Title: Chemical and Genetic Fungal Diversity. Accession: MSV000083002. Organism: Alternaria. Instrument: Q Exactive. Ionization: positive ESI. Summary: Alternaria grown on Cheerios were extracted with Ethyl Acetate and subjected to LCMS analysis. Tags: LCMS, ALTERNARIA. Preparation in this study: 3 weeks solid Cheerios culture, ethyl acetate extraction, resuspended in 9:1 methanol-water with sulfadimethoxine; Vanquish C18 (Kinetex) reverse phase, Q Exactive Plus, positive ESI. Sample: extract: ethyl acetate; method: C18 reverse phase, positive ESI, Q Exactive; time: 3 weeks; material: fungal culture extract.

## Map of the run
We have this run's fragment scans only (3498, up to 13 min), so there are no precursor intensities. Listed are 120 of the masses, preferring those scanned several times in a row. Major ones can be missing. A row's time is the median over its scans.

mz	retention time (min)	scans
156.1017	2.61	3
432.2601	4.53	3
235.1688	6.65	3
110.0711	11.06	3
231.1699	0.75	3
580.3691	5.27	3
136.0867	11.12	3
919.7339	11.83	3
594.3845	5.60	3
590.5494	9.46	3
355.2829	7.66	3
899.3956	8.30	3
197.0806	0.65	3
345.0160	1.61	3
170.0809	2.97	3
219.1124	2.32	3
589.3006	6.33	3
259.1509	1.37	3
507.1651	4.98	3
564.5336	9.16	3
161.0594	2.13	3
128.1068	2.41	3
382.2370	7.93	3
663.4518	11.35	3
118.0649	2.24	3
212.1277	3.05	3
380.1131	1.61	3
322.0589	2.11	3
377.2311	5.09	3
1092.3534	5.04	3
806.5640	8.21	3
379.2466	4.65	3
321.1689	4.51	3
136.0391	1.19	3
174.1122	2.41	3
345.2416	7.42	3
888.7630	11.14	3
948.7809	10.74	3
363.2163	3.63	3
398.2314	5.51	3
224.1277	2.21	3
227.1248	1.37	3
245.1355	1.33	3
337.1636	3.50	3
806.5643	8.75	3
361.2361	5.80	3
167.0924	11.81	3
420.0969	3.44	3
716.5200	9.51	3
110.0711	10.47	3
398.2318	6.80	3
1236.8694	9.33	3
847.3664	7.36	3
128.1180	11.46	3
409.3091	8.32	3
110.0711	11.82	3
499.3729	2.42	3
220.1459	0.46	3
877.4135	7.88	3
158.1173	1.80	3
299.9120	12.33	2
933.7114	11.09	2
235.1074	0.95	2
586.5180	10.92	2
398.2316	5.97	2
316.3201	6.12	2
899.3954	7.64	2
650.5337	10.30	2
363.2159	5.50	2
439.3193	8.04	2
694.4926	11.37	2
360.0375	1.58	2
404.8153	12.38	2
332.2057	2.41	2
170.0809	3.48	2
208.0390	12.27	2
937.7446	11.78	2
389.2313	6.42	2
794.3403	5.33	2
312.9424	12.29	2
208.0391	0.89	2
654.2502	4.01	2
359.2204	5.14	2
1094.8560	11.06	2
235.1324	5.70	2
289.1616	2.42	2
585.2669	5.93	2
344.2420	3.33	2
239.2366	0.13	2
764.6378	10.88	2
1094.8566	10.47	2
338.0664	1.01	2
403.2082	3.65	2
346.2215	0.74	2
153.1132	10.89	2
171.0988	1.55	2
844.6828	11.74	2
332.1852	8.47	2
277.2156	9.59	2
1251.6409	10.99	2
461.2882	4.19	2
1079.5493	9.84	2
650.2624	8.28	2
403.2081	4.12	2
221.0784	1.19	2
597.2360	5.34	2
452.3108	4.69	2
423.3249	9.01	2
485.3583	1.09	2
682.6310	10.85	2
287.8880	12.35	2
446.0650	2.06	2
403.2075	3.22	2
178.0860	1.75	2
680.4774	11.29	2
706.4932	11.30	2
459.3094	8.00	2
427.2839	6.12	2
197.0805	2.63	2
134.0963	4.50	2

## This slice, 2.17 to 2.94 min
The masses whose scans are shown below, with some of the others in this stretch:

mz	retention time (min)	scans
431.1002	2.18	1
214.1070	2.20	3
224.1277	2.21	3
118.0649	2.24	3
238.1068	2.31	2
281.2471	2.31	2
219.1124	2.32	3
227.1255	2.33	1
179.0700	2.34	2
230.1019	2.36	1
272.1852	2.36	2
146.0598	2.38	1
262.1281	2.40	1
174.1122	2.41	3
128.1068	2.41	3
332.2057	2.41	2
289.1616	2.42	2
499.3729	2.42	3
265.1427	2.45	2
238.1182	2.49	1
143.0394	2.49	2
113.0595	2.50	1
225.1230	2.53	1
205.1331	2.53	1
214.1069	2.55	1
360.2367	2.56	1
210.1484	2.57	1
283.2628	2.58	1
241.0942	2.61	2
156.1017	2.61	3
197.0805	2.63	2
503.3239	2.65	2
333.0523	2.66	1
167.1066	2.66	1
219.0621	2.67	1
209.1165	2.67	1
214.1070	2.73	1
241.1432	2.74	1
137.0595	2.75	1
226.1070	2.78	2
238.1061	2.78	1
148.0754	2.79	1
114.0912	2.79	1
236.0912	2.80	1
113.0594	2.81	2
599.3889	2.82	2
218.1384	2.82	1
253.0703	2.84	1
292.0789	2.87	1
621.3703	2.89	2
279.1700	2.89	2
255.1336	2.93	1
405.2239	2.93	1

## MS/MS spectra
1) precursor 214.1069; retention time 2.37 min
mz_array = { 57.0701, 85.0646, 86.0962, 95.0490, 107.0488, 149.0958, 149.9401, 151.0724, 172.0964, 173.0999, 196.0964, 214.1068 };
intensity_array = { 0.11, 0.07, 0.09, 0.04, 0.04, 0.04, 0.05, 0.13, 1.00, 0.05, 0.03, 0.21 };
C10H16NO4+; most likely C10H15NO4 as [M+H]+. No structure assigned. Confidence 0.77.
Assigned peaks:
57.0701 = C4H9+
85.0646 = C5H9O+
86.0962 = C5H12N+
172.0964 = C8H14NO3+ (loss of C2H2O)
214.1068 = C10H16NO4+ (precursor)

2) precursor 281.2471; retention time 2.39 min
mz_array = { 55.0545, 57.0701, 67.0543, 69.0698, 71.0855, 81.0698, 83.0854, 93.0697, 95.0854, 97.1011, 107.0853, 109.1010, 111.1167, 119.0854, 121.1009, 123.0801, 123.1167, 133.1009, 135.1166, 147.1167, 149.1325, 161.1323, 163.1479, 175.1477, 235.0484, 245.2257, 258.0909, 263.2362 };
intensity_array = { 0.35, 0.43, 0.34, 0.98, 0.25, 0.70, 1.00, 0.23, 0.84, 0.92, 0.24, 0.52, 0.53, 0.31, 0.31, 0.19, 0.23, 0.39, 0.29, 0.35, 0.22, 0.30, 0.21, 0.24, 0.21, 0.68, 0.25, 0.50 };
Ion formula C18H33O2+; adduct and structure open. Confidence 1.00. Likely class: Fatty Acyls.
Assigned peaks:
55.0545 = C4H7+
57.0701 = C4H9+
67.0543 = C5H7+
69.0698 = C5H9+
71.0855 = C5H11+
81.0698 = C6H9+
83.0854 = C6H11+
93.0697 = C7H9+
95.0854 = C7H11+
97.1011 = C7H13+
107.0853 = C8H11+
109.1010 = C8H13+
111.1167 = C8H15+
119.0854 = C9H11+
121.1009 = C9H13+
123.0801 = C8H11O+
123.1167 = C9H15+
133.1009 = C10H13+
135.1166 = C10H15+
147.1167 = C11H15+
149.1325 = C11H17+
163.1479 = C12H19+
245.2257 = C18H29+ (loss of 2 H2O)
263.2362 = C18H31O+ (loss of H2O)

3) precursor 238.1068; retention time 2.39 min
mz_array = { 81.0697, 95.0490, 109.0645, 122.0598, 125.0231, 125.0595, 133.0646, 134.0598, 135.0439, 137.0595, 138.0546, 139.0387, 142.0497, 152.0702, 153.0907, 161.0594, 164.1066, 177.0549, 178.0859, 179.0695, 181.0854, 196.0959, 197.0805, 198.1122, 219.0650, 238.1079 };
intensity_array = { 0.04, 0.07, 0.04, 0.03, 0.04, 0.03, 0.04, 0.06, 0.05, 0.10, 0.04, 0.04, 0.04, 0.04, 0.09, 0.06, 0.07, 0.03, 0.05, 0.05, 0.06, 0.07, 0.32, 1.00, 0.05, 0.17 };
Ion formula C12H16NO4+; adduct and structure open. Confidence 0.98.
Assigned peaks:
81.0697 = C6H9+
95.0490 = C6H7O+
125.0231 = C6H5O3+
133.0646 = C9H9O+
134.0598 = C8H8NO+
135.0439 = C8H7O2+
137.0595 = C8H9O2+
138.0546 = C7H8NO2+
139.0387 = C7H7O3+ (loss of C5H9NO)
142.0497 = C6H8NO3+ (loss of C6H8O)
153.0907 = C9H13O2+ (loss of C3H3NO2)
161.0594 = C10H9O2+ (loss of C2H7NO2)
164.1066 = C10H14NO+ (loss of C2H2O3)
178.0859 = C10H12NO2+ (loss of C2H4O2)
179.0695 = C10H11O3+ (loss of C2H5NO)
181.0854 = C10H13O3+ (loss of C2H3NO)
196.0959 = C10H14NO3+ (loss of C2H2O)
197.0805 = C10H13O4+ (loss of C2H3N)
238.1079 = C12H16NO4+ (precursor)

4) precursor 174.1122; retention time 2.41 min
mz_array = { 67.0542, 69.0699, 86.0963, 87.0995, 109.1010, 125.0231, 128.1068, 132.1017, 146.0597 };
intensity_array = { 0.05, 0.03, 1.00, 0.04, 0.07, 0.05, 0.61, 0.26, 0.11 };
N-acetyl-l-leucine, C8H15NO3, [M+H]+, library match (level 2). SMILES CC(=O)NC(CC(C)C)C(=O)O Ambiguous: N-Acetyl-D-allo-isoleucine (CCC(C)C(NC(C)=O)C(=O)O) fits too.
Assigned peaks:
86.0963 = C5H12N+ (loss of C3H4O3)
128.1068 = C7H14NO+ (loss of CH2O2)
132.1017 = C6H14NO2+ (loss of C2H2O)

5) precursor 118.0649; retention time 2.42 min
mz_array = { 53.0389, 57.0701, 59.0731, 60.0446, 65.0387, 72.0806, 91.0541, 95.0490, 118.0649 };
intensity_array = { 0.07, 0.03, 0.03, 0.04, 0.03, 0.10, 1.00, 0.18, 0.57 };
Ion formula C8H8N+; adduct and structure open. Confidence 1.00.
Assigned peaks:
53.0389 = C4H5+ (loss of C4H3N)
91.0541 = C7H7+ (loss of HCN)
118.0649 = C8H8N+ (precursor)

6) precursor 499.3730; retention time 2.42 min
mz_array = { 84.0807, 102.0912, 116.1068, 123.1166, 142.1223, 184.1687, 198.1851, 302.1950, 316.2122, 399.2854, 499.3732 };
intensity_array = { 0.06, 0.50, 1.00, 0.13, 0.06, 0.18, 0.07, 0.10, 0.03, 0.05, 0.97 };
C27H51N2O6+; most likely C27H50N2O6 as [M+H]+. No structure assigned. Confidence 0.97.
Assigned peaks:
84.0807 = C5H10N+
102.0912 = C5H12NO+
116.1068 = C6H14NO+
123.1166 = C9H15+
142.1223 = C8H16NO+
184.1687 = C11H22NO+
198.1851 = C12H24NO+
302.1950 = C15H28NO5+
399.2854 = C21H39N2O5+
499.3732 = C27H51N2O6+ (precursor)

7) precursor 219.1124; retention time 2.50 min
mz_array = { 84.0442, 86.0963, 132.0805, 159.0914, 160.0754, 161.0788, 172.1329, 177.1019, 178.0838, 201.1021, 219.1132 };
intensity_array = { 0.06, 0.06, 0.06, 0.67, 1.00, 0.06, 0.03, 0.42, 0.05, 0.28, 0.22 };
Ion formula C12H15N2O2+; adduct and structure open. Confidence 1.00.
Assigned peaks:
84.0442 = C4H6NO+
132.0805 = C9H10N+ (loss of C3H5NO2)
159.0914 = C10H11N2+ (loss of C2H4O2)
160.0754 = C10H10NO+ (loss of C2H5NO)
177.1019 = C10H13N2O+ (loss of C2H2O)
201.1021 = C12H13N2O+ (loss of H2O)
219.1132 = C12H15N2O2+ (precursor)

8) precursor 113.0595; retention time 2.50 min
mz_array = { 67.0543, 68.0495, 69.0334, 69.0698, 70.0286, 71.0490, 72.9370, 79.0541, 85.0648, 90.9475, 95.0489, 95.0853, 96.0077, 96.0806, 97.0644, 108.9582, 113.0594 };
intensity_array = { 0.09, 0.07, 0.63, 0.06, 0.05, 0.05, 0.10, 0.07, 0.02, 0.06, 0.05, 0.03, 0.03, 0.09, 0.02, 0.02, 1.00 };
Ion formula C6H9O2+; adduct and structure open. May be an in-source fragment. Confidence 1.00.
Assigned peaks:
67.0543 = C5H7+ (loss of CH2O2)
69.0334 = C4H5O+ (loss of C2H4O)
69.0698 = C5H9+ (loss of CO2)
71.0490 = C4H7O+ (loss of C2H2O)
95.0489 = C6H7O+ (loss of H2O)
113.0594 = C6H9O2+ (precursor)

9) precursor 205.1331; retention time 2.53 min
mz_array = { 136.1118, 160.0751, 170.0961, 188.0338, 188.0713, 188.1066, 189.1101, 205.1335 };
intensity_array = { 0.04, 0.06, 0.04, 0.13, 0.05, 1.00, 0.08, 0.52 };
Ion formula C12H17N2O+; adduct and structure open. Confidence 0.99.
Assigned peaks:
136.1118 = C9H14N+ (loss of C3H3NO)
160.0751 = C10H10NO+ (loss of C2H7N)
188.1066 = C12H14NO+ (loss of NH3)
205.1335 = C12H17N2O+ (precursor)

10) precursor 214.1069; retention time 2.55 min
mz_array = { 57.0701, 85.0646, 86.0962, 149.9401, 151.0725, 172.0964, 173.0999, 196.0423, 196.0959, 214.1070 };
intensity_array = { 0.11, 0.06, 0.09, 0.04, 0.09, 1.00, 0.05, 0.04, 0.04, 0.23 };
C10H16NO4+; most likely C10H15NO4 as [M+H]+. No structure assigned. Confidence 0.78.
Assigned peaks:
57.0701 = C4H9+
85.0646 = C5H9O+
86.0962 = C5H12N+
172.0964 = C8H14NO3+ (loss of C2H2O)
214.1070 = C10H16NO4+ (precursor)

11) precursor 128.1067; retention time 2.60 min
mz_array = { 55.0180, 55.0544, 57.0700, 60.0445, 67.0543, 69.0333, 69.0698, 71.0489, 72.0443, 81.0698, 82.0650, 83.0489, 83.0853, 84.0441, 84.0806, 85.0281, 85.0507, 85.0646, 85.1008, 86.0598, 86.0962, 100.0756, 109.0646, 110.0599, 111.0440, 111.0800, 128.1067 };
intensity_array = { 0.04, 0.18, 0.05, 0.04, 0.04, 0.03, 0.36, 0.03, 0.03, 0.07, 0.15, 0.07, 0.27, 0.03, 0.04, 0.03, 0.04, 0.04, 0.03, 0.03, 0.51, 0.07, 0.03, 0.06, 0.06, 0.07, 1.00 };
Ion formula C7H14NO+; adduct and structure open. Confidence 1.00.
Assigned peaks:
55.0180 = C3H3O+ (loss of C4H11N)
55.0544 = C4H7+ (loss of C3H7NO)
57.0700 = C4H9+ (loss of C3H5NO)
60.0445 = C2H6NO+ (loss of C5H8)
67.0543 = C5H7+ (loss of C2H7NO)
69.0333 = C4H5O+ (loss of C3H9N)
69.0698 = C5H9+ (loss of C2H5NO)
71.0489 = C4H7O+ (loss of C3H7N)
72.0443 = C3H6NO+ (loss of C4H8)
81.0698 = C6H9+ (loss of CH5NO)
82.0650 = C5H8N+ (loss of C2H6O)
83.0489 = C5H7O+ (loss of C2H7N)
83.0853 = C6H11+ (loss of CH3NO)
84.0441 = C4H6NO+ (loss of C3H8)
84.0806 = C5H10N+ (loss of C2H4O)
85.0646 = C5H9O+ (loss of C2H5N)
85.1008 = C6H13+ (loss of HNCO)
86.0598 = C4H8NO+ (loss of C3H6)
86.0962 = C5H12N+ (loss of C2H2O)
100.0756 = C5H10NO+ (loss of C2H4)
111.0800 = C7H11O+ (loss of NH3)
128.1067 = C7H14NO+ (precursor)

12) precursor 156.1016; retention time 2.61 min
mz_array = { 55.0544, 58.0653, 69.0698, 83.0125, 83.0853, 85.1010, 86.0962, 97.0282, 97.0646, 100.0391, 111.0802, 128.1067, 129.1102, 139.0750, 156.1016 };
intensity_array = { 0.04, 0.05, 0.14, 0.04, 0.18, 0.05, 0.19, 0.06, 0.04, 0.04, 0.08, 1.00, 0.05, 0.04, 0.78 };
Ion formula C8H14NO2+; adduct and structure open. Confidence 1.00.
Assigned peaks:
58.0653 = C3H8N+ (loss of C5H6O2)
69.0698 = C5H9+ (loss of C3H5NO2)
83.0853 = C6H11+ (loss of C2H3NO2)
85.1010 = C6H13+ (loss of C2HNO2)
86.0962 = C5H12N+ (loss of C3H2O2)
97.0282 = C5H5O2+ (loss of C3H9N)
97.0646 = C6H9O+ (loss of C2H5NO)
111.0802 = C7H11O+ (loss of CH3NO)
128.1067 = C7H14NO+ (loss of CO)
139.0750 = C8H11O2+ (loss of NH3)
156.1016 = C8H14NO2+ (precursor)

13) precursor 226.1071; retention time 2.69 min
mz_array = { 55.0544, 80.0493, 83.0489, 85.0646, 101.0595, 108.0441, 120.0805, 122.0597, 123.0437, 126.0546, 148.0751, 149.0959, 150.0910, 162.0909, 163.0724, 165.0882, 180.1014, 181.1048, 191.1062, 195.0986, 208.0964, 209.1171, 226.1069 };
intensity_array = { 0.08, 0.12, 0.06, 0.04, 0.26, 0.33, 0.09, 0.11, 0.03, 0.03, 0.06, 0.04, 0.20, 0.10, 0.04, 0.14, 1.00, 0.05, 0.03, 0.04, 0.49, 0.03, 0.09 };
C11H16NO4+; most likely C11H15NO4 as [M+H]+. No structure assigned. Confidence 1.00.
Structure candidates for C11H15NO4 [M+H]+, most likely first:
0.11 5-[2-formyl-5-(hydroxymethyl)pyrrol-1-yl]pentanoic acid, O=Cc1ccc(CO)n1CCCCC(=O)O (in silico)
0.89 other
Assigned peaks:
55.0544 = C4H7+
80.0493 = C5H6N+
83.0489 = C5H7O+
101.0595 = C5H9O2+
108.0441 = C6H6NO+
120.0805 = C8H10N+
122.0597 = C7H8NO+
148.0751 = C9H10NO+ (loss of C2H6O3)
150.0910 = C9H12NO+ (loss of C2H4O3)
162.0909 = C10H12NO+ (loss of CH2O2 + H2O)
180.1014 = C10H14NO2+ (loss of CH2O2)
208.0964 = C11H14NO3+ (loss of H2O)
226.1069 = C11H16NO4+ (precursor)

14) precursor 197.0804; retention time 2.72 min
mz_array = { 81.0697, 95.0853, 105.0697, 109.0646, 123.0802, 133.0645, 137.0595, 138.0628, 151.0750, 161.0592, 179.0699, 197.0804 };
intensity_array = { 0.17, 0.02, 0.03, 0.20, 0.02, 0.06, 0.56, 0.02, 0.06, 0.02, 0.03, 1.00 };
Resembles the [M+H]+ spectrum of Terrein (CCCC1CC(=O)C(=O)C1=O, m/z 155.0703); the precursor differs by +C2H2O. Likely C10H12O4, observed as [M+H]+. Likely change: an acetyl group added. The formula is firmer than the structure.
Assigned peaks:
81.0697 = C6H9+
109.0646 = C7H9O+ (loss of C3H4O3)
123.0802 = C8H11O+ (loss of C2H2O3)
133.0645 = C9H9O+ (loss of CH2O2 + H2O)
137.0595 = C8H9O2+ (loss of C2H4O2)
151.0750 = C9H11O2+ (loss of CH2O2)
161.0592 = C10H9O2+ (loss of 2 H2O)
179.0699 = C10H11O3+ (loss of H2O)
197.0804 = C10H13O4+ (precursor)

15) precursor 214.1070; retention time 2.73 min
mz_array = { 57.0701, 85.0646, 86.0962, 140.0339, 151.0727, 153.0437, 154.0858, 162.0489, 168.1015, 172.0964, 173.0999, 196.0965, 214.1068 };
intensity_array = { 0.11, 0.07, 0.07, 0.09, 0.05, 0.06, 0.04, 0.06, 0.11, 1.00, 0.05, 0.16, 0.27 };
C10H16NO4+; most likely C10H15NO4 as [M+H]+. No structure assigned. Confidence 0.77.
Assigned peaks:
57.0701 = C4H9+
85.0646 = C5H9O+
86.0962 = C5H12N+
140.0339 = C6H6NO3+ (loss of C4H10O)
168.1015 = C9H14NO2+ (loss of CH2O2)
172.0964 = C8H14NO3+ (loss of C2H2O)
196.0965 = C10H14NO3+ (loss of H2O)
214.1068 = C10H16NO4+ (precursor)

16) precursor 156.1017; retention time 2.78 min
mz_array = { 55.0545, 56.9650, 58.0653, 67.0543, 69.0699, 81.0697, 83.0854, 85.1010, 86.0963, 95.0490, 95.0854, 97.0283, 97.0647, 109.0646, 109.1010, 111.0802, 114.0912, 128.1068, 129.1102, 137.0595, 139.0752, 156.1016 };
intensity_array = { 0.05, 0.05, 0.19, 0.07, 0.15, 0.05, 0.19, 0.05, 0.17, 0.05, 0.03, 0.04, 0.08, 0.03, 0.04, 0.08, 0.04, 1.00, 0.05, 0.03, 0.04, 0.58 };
C8H13NO2, [M+H]+: Bemegride or an isomer (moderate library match). CCC1(C)CC(=O)NC(=O)C1. Compound class: Organoheterocyclic compounds > Piperidines.
Assigned peaks:
55.0545 = C4H7+
67.0543 = C5H7+ (loss of C3H7NO2)
69.0699 = C5H9+ (loss of C3H5NO2)
83.0854 = C6H11+ (loss of C2H3NO2)
85.1010 = C6H13+ (loss of C2HNO2)
86.0963 = C5H12N+ (loss of C3H2O2)
97.0647 = C6H9O+ (loss of C2H5NO)
111.0802 = C7H11O+ (loss of CH3NO)
114.0912 = C6H12NO+ (loss of C2H2O)
128.1068 = C7H14NO+ (loss of CO)
139.0752 = C8H11O2+ (loss of NH3)
156.1016 = C8H14NO2+ (precursor)

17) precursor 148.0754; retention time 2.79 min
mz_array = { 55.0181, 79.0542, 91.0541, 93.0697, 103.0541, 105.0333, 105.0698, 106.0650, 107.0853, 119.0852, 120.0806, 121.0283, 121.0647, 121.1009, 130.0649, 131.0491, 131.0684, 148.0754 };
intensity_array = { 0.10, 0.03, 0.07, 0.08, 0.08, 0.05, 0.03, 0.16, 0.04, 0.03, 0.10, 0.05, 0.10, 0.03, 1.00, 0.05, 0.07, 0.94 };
Ion formula C9H10NO+; adduct and structure open. May be an in-source fragment. Confidence 1.00.
Assigned peaks:
55.0181 = C3H3O+ (loss of C6H7N)
91.0541 = C7H7+ (loss of C2H3NO)
93.0697 = C7H9+ (loss of C2HNO)
103.0541 = C8H7+ (loss of CH3NO)
105.0333 = C7H5O+ (loss of C2H5N)
106.0650 = C7H8N+ (loss of C2H2O)
120.0806 = C8H10N+ (loss of CO)
121.0647 = C8H9O+ (loss of HCN)
130.0649 = C9H8N+ (loss of H2O)
131.0491 = C9H7O+ (loss of NH3)
148.0754 = C9H10NO+ (precursor)

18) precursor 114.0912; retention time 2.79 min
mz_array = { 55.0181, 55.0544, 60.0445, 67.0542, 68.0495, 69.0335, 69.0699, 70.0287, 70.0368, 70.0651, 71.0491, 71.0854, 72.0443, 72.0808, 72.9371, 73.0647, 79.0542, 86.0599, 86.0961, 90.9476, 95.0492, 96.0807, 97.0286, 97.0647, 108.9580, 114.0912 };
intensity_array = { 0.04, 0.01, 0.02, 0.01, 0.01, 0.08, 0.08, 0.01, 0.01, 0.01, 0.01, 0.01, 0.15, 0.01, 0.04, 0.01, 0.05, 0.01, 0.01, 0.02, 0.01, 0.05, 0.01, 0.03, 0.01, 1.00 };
Ion formula C6H12NO+; adduct and structure open. Confidence 1.00.
Assigned peaks:
55.0181 = C3H3O+ (loss of C3H9N)
55.0544 = C4H7+ (loss of C2H5NO)
60.0445 = C2H6NO+ (loss of C4H6)
67.0542 = C5H7+ (loss of CH5NO)
68.0495 = C4H6N+ (loss of C2H6O)
69.0335 = C4H5O+ (loss of C2H7N)
69.0699 = C5H9+ (loss of CH3NO)
70.0651 = C4H8N+ (loss of C2H4O)
71.0491 = C4H7O+ (loss of C2H5N)
72.0443 = C3H6NO+ (loss of C3H6)
72.0808 = C4H10N+ (loss of C2H2O)
79.0542 = C6H7+ (loss of H2O + NH3)
86.0599 = C4H8NO+ (loss of C2H4)
86.0961 = C5H12N+ (loss of CO)
96.0807 = C6H10N+ (loss of H2O)
97.0647 = C6H9O+ (loss of NH3)
114.0912 = C6H12NO+ (precursor)

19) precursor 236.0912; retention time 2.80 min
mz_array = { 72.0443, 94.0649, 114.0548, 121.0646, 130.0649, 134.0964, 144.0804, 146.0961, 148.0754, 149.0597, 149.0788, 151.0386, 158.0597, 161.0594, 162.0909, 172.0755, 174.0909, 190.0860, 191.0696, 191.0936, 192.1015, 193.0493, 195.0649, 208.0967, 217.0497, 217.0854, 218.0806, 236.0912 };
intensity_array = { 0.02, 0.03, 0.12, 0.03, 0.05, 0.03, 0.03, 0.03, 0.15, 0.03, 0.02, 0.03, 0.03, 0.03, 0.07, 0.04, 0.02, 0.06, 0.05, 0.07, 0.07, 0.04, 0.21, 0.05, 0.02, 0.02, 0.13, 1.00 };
Ion formula C12H14NO4+; adduct and structure open. Confidence 1.00.
Assigned peaks:
72.0443 = C3H6NO+
94.0649 = C6H8N+
114.0548 = C5H8NO2+
121.0646 = C8H9O+
130.0649 = C9H8N+
134.0964 = C9H12N+
144.0804 = C10H10N+ (loss of C2H4O4)
146.0961 = C10H12N+ (loss of C2H2O4)
148.0754 = C9H10NO+ (loss of C3H4O3)
149.0597 = C9H9O2+ (loss of C3H5NO2)
151.0386 = C8H7O3+ (loss of C4H7NO)
158.0597 = C10H8NO+ (loss of C2H6O3)
161.0594 = C10H9O2+ (loss of C2H5NO2)
162.0909 = C10H12NO+ (loss of C2H2O3)
172.0755 = C11H10NO+ (loss of CH2O2 + H2O)
174.0909 = C11H12NO+ (loss of CH2O3)
190.0860 = C11H12NO2+ (loss of CH2O2)
191.0696 = C11H11O3+ (loss of CH3NO)
191.0936 = C11H13NO2+•
192.1015 = C11H14NO2+ (loss of CO2)
193.0493 = C10H9O4+ (loss of C2H5N)
195.0649 = C10H11O4+ (loss of C2H3N)
208.0967 = C11H14NO3+ (loss of CO)
218.0806 = C12H12NO3+ (loss of H2O)
236.0912 = C12H14NO4+ (precursor)

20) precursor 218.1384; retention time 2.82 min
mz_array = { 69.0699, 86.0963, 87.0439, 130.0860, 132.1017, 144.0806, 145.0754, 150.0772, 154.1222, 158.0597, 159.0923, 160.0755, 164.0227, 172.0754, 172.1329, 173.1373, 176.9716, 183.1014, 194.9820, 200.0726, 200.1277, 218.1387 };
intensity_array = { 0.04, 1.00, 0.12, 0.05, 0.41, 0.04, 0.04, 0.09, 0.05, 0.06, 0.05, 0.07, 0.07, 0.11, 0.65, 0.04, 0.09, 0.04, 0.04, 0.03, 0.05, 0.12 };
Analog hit: 3-hydroxybutyroyl 2-aminopentanoic acid | CCCC(NC(=O)CC(C)O)C(=O)O | [M+H]+ | delta +14.0157 | +CH2. Formula C10H19NO4, [M+H]+. Treat the relationship as a lead only.
Assigned peaks:
86.0963 = C5H12N+
87.0439 = C4H7O2+
130.0860 = C6H12NO2+ (loss of C4H8O2)
132.1017 = C6H14NO2+ (loss of C4H6O2)
154.1222 = C9H16NO+ (loss of CH2O2 + H2O)
172.1329 = C9H18NO2+ (loss of CH2O2)
183.1014 = C10H15O3+ (loss of H2O + NH3)
200.1277 = C10H18NO3+ (loss of H2O)
218.1387 = C10H20NO4+ (precursor)

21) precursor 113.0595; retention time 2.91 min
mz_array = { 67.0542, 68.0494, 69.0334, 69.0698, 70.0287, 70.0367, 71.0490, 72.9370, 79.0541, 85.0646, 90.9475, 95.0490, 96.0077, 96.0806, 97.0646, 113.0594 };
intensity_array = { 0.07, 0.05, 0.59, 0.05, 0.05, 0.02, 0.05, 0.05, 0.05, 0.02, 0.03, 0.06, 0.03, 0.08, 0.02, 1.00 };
Ion formula C6H9O2+; adduct and structure open. Confidence 1.00.
Structure candidates for C6H10O3 [M+H-H2O]+, most likely first:
0.14 (Hydroxyethyl)methacrylate, C=C(C)C(=O)OCCO
0.86 other
Assigned peaks:
67.0542 = C5H7+ (loss of CH2O2)
69.0334 = C4H5O+ (loss of C2H4O)
69.0698 = C5H9+ (loss of CO2)
71.0490 = C4H7O+ (loss of C2H2O)
85.0646 = C5H9O+ (loss of CO)
95.0490 = C6H7O+ (loss of H2O)
113.0594 = C6H9O2+ (precursor)

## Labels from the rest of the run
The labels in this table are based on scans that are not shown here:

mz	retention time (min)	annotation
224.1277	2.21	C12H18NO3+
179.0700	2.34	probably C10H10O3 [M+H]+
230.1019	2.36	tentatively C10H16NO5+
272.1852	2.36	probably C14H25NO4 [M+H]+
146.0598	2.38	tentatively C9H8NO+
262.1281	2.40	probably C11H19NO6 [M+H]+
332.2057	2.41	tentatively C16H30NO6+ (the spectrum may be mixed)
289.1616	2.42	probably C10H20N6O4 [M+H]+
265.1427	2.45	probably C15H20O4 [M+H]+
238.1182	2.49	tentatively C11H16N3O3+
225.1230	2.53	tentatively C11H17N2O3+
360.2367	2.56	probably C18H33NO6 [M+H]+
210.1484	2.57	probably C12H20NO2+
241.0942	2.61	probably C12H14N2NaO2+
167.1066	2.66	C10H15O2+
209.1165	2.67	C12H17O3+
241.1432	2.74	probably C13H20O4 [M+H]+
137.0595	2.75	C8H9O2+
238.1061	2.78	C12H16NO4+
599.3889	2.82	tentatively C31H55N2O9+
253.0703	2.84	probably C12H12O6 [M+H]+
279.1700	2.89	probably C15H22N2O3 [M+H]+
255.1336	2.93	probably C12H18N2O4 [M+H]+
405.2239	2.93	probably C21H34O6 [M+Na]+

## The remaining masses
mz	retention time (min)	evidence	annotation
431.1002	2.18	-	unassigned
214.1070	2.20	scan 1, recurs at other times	probably C10H15NO4 [M+H]+ (perhaps background, or a peak's tail)
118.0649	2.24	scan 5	C8H8N+
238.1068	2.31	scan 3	C12H16NO4+
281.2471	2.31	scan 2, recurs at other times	C18H33O2+ (perhaps background, or a peak's tail)
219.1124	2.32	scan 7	C12H15N2O2+
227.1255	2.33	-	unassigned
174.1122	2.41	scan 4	putatively N-acetyl-l-leucine or an isomer, C8H15NO3 [M+H]+
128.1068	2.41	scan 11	C7H14NO+
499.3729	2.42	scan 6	probably C27H50N2O6 [M+H]+
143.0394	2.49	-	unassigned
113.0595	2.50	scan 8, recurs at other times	C6H9O2+ (perhaps background, or a peak's tail)
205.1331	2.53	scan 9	C12H17N2O+
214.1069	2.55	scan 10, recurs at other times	probably C10H15NO4 [M+H]+ (perhaps background, or a peak's tail)
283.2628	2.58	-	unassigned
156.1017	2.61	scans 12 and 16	tentatively Bemegride or an isomer, C8H13NO2 [M+H]+
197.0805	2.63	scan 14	probably C10H12O4 [M+H]+
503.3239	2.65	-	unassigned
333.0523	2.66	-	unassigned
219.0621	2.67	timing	probably [M+Na]+ of the molecule that gives 197.0805 (C10H12O4)
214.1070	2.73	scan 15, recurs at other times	probably C10H15NO4 [M+H]+ (perhaps background, or a peak's tail)
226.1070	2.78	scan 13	probably C11H15NO4 [M+H]+
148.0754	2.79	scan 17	C9H10NO+
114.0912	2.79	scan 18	C6H12NO+
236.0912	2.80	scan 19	C12H14NO4+
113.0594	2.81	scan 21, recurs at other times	C6H9O2+ (perhaps background, or a peak's tail)
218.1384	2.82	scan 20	probably C10H19NO4 [M+H]+
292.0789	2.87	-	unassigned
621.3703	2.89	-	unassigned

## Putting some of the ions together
- At 2.63 min, 2 masses probably come from one molecule, C10H12O4: 197.0805 [M+H]+ and 219.0621 [M+Na]+.